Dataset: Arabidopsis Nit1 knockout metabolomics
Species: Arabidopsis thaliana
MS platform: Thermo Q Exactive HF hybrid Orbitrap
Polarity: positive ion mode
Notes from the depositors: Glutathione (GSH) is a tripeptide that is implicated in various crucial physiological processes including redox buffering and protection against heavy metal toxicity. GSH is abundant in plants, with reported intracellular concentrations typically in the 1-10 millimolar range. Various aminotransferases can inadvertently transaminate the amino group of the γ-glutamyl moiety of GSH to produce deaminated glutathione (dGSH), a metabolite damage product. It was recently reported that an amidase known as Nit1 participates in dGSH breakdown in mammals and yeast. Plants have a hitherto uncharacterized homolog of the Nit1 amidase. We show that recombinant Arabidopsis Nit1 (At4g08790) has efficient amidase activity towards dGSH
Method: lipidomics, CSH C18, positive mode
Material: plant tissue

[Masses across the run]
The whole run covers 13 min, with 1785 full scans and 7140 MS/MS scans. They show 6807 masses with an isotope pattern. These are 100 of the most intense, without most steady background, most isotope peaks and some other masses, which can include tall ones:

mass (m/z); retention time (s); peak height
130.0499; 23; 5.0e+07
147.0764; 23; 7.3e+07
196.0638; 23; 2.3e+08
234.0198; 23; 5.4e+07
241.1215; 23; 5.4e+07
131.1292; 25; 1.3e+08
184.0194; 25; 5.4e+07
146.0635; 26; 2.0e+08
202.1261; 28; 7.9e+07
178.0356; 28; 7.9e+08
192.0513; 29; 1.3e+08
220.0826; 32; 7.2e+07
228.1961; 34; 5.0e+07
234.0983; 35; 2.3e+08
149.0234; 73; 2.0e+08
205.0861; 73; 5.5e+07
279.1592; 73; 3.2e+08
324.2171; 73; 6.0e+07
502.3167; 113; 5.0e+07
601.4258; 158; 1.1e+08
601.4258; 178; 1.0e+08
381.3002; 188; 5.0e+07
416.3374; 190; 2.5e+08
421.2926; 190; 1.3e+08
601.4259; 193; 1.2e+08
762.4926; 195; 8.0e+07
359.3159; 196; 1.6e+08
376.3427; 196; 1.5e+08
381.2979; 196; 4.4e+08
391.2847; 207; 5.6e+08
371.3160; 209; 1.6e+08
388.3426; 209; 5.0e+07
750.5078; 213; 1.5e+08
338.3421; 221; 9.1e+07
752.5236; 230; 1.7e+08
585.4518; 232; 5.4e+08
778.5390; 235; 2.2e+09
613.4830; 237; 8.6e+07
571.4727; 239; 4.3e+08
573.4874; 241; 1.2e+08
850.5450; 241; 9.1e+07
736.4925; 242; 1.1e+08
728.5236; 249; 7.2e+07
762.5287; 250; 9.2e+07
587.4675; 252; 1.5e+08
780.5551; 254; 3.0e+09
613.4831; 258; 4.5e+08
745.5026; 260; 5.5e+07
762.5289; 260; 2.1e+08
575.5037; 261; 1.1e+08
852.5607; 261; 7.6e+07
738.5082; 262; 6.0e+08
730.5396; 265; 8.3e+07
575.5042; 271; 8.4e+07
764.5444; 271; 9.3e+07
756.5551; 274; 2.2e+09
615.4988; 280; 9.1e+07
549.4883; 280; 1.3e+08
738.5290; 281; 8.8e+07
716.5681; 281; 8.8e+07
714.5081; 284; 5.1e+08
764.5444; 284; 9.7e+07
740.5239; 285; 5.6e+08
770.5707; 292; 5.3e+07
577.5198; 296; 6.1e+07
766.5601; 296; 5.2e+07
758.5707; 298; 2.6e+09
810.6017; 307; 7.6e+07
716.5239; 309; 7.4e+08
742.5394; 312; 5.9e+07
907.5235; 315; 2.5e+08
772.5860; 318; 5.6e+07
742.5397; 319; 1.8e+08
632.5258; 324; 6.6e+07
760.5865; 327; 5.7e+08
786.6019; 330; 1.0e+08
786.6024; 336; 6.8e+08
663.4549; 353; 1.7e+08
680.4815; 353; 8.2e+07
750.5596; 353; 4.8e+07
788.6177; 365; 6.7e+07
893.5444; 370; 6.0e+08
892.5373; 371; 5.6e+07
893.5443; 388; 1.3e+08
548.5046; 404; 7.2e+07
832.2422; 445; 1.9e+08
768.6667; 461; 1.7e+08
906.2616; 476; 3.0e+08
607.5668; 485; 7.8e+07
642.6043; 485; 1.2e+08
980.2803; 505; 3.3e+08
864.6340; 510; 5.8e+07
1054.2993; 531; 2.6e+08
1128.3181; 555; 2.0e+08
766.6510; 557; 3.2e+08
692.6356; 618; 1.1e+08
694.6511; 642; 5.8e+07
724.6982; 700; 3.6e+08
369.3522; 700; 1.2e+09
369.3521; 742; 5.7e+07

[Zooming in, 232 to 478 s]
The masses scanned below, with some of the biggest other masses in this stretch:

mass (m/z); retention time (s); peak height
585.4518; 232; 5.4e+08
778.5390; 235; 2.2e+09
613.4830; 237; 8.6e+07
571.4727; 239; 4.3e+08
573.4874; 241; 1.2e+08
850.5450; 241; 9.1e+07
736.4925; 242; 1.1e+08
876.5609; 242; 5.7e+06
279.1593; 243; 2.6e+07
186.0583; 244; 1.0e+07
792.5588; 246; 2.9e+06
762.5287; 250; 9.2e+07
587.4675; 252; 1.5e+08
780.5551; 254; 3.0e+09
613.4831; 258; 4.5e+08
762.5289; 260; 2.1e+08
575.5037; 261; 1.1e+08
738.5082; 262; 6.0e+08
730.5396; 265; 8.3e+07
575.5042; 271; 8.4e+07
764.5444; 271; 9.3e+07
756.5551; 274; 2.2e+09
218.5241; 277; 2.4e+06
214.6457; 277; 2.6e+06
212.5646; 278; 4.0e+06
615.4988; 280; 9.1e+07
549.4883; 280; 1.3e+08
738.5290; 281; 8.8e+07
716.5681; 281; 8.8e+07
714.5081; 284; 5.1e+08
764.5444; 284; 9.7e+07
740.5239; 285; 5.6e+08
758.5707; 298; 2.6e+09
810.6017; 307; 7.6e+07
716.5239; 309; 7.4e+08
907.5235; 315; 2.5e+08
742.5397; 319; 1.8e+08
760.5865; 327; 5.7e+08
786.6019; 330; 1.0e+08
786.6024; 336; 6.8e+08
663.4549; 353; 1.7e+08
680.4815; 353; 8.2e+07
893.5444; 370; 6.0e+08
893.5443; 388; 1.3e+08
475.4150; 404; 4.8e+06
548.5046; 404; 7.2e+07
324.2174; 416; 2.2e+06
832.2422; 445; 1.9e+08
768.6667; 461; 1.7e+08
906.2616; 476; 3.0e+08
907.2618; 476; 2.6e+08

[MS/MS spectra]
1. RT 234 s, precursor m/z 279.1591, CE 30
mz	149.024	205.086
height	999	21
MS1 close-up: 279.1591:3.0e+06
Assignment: [M+H]+ of C16H22O4; a weak lead is Dibutyl phthalate, CCCCOC(=O)c1ccccc1C(=O)OCCCC or something close to it. Class: Benzene and substituted derivatives.
Peak assignments:
- 149.024 C8H5O3+
Candidates for C16H22O4 [M+H]+, with the chance of each:
- Dibutyl phthalate, CCCCOC(=O)c1ccccc1C(=O)OCCCC (48%)
- Diisobutyl phthalate, CC(C)COC(=O)c1ccccc1C(=O)OCC(C)C (7%)
- Octyl hydrogen phthalate, CCCCCCCCOC(=O)c1ccccc1C(=O)O (6%)
- Butyl isobutyl phthalate, CCCCOC(=O)c1ccccc1C(=O)OCC(C)C (3%)
- not listed (36%)

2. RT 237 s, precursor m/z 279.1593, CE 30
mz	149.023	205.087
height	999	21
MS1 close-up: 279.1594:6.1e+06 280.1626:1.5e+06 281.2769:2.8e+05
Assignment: [M+H]+ of C16H22O4; a weak lead is Dibutyl phthalate, CCCCOC(=O)c1ccccc1C(=O)OCCCC or something close to it. Class: Benzene and substituted derivatives.
Peak assignments:
- 149.023 C8H5O3+
Candidates for C16H22O4 [M+H]+, with the chance of each:
- Dibutyl phthalate, CCCCOC(=O)c1ccccc1C(=O)OCCCC (48%)
- Diisobutyl phthalate, CC(C)COC(=O)c1ccccc1C(=O)OCC(C)C (8%)
- Octyl hydrogen phthalate, CCCCCCCCOC(=O)c1ccccc1C(=O)O (5%)
- not listed (39%)

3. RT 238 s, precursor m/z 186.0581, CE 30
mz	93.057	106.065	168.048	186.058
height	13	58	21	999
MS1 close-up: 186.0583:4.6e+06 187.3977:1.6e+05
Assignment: Best ion formula, uncertain: C8H12NO2S+. The call may need more than this one scan.
Peak assignments:
- 93.057 C6H7N+•
- 106.065 C7H8N+ (CH4O2S lost)
- 168.048 C8H10NOS+ (H2O lost)
- 186.058 precursor

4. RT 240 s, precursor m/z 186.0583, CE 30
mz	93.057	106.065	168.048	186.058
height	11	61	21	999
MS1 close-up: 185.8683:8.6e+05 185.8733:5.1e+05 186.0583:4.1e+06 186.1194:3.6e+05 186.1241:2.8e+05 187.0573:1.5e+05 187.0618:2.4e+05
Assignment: Best ion formula, uncertain: C8H12NO2S+. The call may need more than this one scan.
Peak assignments:
- 93.057 C6H7N+•
- 106.065 C7H8N+ (CH4O2S lost)
- 168.048 C8H10NOS+ (H2O lost)
- 186.058 precursor

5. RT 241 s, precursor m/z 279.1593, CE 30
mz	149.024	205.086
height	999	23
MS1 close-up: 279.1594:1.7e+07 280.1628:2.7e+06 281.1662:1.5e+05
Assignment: [M+H]+ of C16H22O4; a weak lead is Dibutyl phthalate, CCCCOC(=O)c1ccccc1C(=O)OCCCC or something close to it.
Peak assignments:
- 149.024 C8H5O3+
Candidates for C16H22O4 [M+H]+, with the chance of each:
- Dibutyl phthalate, CCCCOC(=O)c1ccccc1C(=O)OCCCC (48%)
- Diisobutyl phthalate, CC(C)COC(=O)c1ccccc1C(=O)OCC(C)C (7%)
- Octyl hydrogen phthalate, CCCCCCCCOC(=O)c1ccccc1C(=O)O (5%)
- not listed (40%)

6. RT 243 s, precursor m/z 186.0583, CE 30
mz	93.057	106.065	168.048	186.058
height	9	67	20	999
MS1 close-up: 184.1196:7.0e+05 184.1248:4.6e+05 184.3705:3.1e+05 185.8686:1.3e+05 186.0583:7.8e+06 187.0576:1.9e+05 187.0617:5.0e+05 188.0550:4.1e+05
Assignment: Best ion formula, uncertain: C8H12NO2S+. The call may need more than this one scan.
Peak assignments:
- 93.057 C6H7N+•
- 106.065 C7H8N+ (CH4O2S lost)
- 168.048 C8H10NOS+ (H2O lost)
- 186.058 precursor

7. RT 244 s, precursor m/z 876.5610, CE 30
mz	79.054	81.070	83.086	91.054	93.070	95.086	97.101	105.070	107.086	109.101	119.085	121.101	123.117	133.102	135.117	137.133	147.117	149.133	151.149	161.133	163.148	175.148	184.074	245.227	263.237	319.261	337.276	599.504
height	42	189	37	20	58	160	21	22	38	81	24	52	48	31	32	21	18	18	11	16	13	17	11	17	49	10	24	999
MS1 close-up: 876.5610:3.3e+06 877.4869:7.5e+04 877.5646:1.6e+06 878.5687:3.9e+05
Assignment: [M+NH4]+ of PI 36:4, C45H79O13P (rule-based lipid annotation). Sum composition; the individual chains are not resolved.
Peak assignments:
- 79.054 C6H7+
- 81.070 C6H9+
- 93.070 C7H9+
- 95.086 C7H11+
- 109.101 C8H13+
- 121.101 C9H13+
- 123.117 C9H15+
- 263.237 C18H31O+
- 599.504 C39H67O4+

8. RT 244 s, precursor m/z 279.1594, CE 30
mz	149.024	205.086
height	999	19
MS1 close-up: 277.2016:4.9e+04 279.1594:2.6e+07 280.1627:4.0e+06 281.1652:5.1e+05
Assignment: [M+H]+ of C16H22O4; a weak lead is Dibutyl phthalate, CCCCOC(=O)c1ccccc1C(=O)OCCCC or something close to it. Class: Benzene and substituted derivatives.
Peak assignments:
- 149.024 C8H5O3+
Candidates for C16H22O4 [M+H]+, with the chance of each:
- Dibutyl phthalate, CCCCOC(=O)c1ccccc1C(=O)OCCCC (48%)
- Diisobutyl phthalate, CC(C)COC(=O)c1ccccc1C(=O)OCC(C)C (7%)
- Octyl hydrogen phthalate, CCCCCCCCOC(=O)c1ccccc1C(=O)O (5%)
- MEHP, CCCCC(CC)COC(=O)c1ccccc1C(=O)O (4%)
- not listed (36%)

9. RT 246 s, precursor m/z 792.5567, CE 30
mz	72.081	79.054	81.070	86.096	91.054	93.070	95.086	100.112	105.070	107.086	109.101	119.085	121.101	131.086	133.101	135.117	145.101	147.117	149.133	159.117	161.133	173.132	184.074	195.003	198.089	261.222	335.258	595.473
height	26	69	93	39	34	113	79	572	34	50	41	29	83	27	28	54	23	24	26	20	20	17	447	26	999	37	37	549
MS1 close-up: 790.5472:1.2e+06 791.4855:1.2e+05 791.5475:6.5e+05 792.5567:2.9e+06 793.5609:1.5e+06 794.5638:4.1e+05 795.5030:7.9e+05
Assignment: Best ion formula, uncertain: C45H79NO8P+.
Peak assignments:
- 79.054 C6H7+
- 81.070 C6H9+
- 93.070 C7H9+
- 95.086 C7H11+
- 100.112 C6H14N+
- 107.086 C8H11+
- 109.101 C8H13+
- 121.101 C9H13+
- 135.117 C10H15+
- 184.074 C5H15NO4P+
- 198.089 C6H17NO4P+
- 595.473 C39H63O4+

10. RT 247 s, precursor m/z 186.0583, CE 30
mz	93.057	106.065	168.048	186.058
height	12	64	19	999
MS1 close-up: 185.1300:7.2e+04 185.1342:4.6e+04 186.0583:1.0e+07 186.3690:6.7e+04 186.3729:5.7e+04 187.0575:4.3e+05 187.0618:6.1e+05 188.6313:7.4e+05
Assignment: Best ion formula, uncertain: C8H12NO2S+. The call may need more than this one scan.
Peak assignments:
- 93.057 C6H7N+•
- 106.065 C7H8N+ (CH4O2S lost)
- 168.048 C8H10NOS+ (H2O lost)
- 186.058 precursor

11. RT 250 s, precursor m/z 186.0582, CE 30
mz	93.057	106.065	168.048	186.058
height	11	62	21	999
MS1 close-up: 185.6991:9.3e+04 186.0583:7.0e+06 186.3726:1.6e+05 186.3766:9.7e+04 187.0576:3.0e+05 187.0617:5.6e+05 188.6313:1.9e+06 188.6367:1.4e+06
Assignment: Best ion formula, uncertain: C8H12NO2S+. The call may need more than this one scan.
Peak assignments:
- 93.057 C6H7N+•
- 106.065 C7H8N+ (CH4O2S lost)
- 168.048 C8H10NOS+ (H2O lost)
- 186.058 precursor

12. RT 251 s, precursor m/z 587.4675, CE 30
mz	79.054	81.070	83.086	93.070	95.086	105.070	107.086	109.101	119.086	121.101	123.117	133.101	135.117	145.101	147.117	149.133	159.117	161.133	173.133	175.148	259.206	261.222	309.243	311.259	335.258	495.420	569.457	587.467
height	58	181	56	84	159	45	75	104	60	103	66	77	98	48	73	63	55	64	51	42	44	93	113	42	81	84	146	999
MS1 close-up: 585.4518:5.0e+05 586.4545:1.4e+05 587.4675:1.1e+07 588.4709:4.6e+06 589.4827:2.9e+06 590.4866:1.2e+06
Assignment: Best ion formula, uncertain: C37H63O5+. Class: Glycerolipids.
Peak assignments:
- 79.054 C6H7+
- 81.070 C6H9+
- 83.086 C6H11+
- 93.070 C7H9+
- 95.086 C7H11+
- 105.070 C8H9+
- 107.086 C8H11+
- 109.101 C8H13+
- 119.086 C9H11+
- 121.101 C9H13+
- 123.117 C9H15+
- 133.101 C10H13+
- 135.117 C10H15+
- 145.101 C11H13+
- 147.117 C11H15+
- 149.133 C11H17+
- 159.117 C12H15+
- 161.133 C12H17+
- 173.133 C13H17+
- 175.148 C13H19+
- 259.206 C18H27O+
- 261.222 C18H29O+
- 309.243 C19H33O3+
- 311.259 C19H35O3+
- 335.258 C21H35O3+
- 495.420 C34H55O2+ (C3H8O3 lost)
- 569.457 C37H61O4+ (H2O lost)
- 587.467 precursor

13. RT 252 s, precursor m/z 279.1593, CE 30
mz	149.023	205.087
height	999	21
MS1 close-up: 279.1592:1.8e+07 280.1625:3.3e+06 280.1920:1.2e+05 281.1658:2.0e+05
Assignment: [M+H]+ of C16H22O4; a weak lead is Dibutyl phthalate, CCCCOC(=O)c1ccccc1C(=O)OCCCC or something close to it.
Peak assignments:
- 149.023 C8H5O3+
Candidates for C16H22O4 [M+H]+, with the chance of each:
- Dibutyl phthalate, CCCCOC(=O)c1ccccc1C(=O)OCCCC (48%)
- Diisobutyl phthalate, CC(C)COC(=O)c1ccccc1C(=O)OCC(C)C (7%)
- Octyl hydrogen phthalate, CCCCCCCCOC(=O)c1ccccc1C(=O)O (5%)
- MEHP, CCCCC(CC)COC(=O)c1ccccc1C(=O)O (4%)
- not listed (36%)

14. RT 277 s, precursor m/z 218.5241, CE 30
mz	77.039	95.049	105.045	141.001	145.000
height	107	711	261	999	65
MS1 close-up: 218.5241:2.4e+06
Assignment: No confident formula. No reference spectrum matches.

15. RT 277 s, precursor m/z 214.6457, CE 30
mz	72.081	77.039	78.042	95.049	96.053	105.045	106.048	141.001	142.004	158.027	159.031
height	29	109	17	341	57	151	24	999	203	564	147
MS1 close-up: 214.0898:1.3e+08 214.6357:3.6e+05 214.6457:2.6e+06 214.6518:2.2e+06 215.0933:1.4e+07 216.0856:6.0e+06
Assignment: No confident formula. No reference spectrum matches. The spectrum may be mixed.

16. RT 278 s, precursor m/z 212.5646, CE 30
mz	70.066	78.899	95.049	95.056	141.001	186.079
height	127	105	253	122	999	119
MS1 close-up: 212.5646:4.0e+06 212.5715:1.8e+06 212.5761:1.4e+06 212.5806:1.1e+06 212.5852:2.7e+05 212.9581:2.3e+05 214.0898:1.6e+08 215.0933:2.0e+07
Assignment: No confident formula. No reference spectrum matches. The spectrum may be mixed.

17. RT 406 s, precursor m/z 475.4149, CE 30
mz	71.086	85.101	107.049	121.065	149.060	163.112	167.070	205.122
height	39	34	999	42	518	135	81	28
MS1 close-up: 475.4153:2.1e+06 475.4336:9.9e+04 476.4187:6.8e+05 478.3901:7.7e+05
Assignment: [M+H]+ of C31H54O3; probably octadecyl 3-(3-tert-butyl-4-hydroxyphenyl)propanoate, CCCCCCCCCCCCCCCCCCOC(=O)CCc1ccc(O)c(C(C)(C)C)c1 or a near isomer. Class: Fatty Acyls.
Peak assignments:
- 107.049 C7H7O+
- 121.065 C8H9O+
- 149.060 C9H9O2+
- 163.112 C11H15O+
- 167.070 C9H11O3+

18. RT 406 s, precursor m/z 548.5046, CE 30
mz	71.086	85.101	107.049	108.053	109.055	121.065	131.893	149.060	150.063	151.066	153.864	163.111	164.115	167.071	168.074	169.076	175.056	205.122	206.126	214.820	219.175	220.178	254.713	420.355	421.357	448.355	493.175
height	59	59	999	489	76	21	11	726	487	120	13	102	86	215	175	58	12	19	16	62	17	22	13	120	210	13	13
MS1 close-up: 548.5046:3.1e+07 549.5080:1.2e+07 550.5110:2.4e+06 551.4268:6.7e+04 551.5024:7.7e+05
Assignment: [M+NH4]+ of C35H62O3; probably Irganox 1076, CCCCCCCCCCCCCCCCCCOC(=O)CCc1cc(C(C)(C)C)c(O)c(C(C)(C)C)c1 or a near isomer.
Peak assignments:
- 71.086 C5H11+
- 85.101 C6H13+
- 107.049 C7H7O+
- 149.060 C9H9O2+
- 163.111 C11H15O+
- 167.071 C9H11O3+
Candidates for C35H62O3 [M+NH4]+, with the chance of each:
- Irganox 1076, CCCCCCCCCCCCCCCCCCOC(=O)CCc1cc(C(C)(C)C)c(O)c(C(C)(C)C)c1 (48%)
- octadecyl 3-(2,3-ditert-butyl-4-hydroxyphenyl)propanoate, CCCCCCCCCCCCCCCCCCOC(=O)CCc1ccc(O)c(C(C)(C)C)c1C(C)(C)C (7%)
- CCCCCCCCCCCCCCC(CCC)OC(=O)CCc1cc(C(C)(C)C)c(O)c(C(C)(C)C)c1 (4%)
- octadecyl 3-(2,6-ditert-butyl-4-hydroxyphenyl)propanoate, CCCCCCCCCCCCCCCCCCOC(=O)CCc1c(C(C)(C)C)cc(O)cc1C(C)(C)C (4%)
- octadecyl 3-(2,5-ditert-butyl-4-hydroxyphenyl)propanoate, CCCCCCCCCCCCCCCCCCOC(=O)CCc1cc(C(C)(C)C)c(O)cc1C(C)(C)C (3%)
- not listed (34%)

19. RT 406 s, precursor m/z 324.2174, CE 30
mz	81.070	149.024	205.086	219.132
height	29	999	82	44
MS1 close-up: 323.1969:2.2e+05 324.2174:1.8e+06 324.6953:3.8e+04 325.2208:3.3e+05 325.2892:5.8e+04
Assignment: [M+NH4]+ of C18H26O4; probably Dipentyl phthalate, CCCCCOC(=O)c1ccccc1C(=O)OCCCCC or a near isomer. Class: Benzene and substituted derivatives.
Peak assignments:
- 149.024 C8H5O3+

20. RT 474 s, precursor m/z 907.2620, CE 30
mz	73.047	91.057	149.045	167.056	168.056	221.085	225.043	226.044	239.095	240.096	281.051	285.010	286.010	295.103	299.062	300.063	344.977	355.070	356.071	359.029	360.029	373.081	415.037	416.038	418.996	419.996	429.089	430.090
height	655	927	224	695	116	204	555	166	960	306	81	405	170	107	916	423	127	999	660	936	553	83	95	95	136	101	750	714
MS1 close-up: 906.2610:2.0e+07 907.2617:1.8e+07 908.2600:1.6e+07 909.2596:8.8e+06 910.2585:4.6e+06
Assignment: Likely siloxane background ion.

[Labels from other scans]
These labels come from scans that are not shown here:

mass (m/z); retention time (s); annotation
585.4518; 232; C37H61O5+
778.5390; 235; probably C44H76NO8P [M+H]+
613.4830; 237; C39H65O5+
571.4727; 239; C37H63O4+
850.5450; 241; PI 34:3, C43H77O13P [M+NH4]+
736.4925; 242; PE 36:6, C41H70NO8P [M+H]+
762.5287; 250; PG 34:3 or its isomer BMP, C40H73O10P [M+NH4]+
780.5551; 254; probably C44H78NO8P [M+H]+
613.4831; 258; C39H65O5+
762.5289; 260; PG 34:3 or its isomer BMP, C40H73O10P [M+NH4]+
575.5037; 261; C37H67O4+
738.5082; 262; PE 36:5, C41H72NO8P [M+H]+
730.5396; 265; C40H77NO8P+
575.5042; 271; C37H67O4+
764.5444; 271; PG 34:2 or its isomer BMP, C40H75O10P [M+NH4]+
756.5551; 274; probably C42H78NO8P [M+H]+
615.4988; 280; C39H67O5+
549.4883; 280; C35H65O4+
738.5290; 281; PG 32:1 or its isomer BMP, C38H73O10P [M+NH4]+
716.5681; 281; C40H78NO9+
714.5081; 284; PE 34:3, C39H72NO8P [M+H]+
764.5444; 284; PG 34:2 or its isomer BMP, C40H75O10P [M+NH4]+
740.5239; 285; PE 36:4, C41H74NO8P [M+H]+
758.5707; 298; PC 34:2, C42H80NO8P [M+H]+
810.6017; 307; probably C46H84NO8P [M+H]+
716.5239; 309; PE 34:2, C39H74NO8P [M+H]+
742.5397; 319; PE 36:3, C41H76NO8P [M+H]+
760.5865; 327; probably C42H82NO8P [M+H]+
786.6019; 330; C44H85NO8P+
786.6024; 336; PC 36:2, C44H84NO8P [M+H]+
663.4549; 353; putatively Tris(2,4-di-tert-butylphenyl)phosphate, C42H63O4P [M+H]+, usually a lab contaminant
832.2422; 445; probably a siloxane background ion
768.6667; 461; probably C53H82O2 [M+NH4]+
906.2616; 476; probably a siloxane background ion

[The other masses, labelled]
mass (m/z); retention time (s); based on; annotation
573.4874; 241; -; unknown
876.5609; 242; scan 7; PI 36:4, C45H79O13P [M+NH4]+
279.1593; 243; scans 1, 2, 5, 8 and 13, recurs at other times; tentatively Dibutyl phthalate or an isomer, C16H22O4 [M+H]+, usually a lab contaminant (perhaps background, or a peak's tail)
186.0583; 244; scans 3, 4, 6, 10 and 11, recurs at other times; tentatively C8H12NO2S+ (perhaps background, or a peak's tail)
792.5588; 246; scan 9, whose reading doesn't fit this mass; unknown
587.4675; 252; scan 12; tentatively C37H63O5+
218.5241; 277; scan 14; unknown
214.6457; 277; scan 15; unknown
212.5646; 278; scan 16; unknown
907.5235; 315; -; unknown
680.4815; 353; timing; probably [M+NH4]+ of the molecule that gives 663.4549 (putatively Tris(2,4-di-tert-butylphenyl)phosphate), usually a lab contaminant
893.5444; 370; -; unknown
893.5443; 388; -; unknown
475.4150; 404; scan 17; likely octadecyl 3-(3-tert-butyl-4-hydroxyphenyl)propanoate or an isomer, C31H54O3 [M+H]+, usually a lab contaminant
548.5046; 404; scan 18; likely Irganox 1076 or an isomer, C35H62O3 [M+NH4]+, usually a lab contaminant
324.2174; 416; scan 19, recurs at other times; likely Dipentyl phthalate or an isomer, C18H26O4 [M+NH4]+, usually a lab contaminant (perhaps background, or a peak's tail)
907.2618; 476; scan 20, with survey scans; probably an isotope peak of 906.2616

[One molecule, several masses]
- At 353 s, 2 masses probably come from one molecule, putatively Tris(2,4-di-tert-butylphenyl)phosphate (C42H63O4P), usually a lab contaminant: 663.4549 [M+H]+ and 680.4815 [M+NH4]+.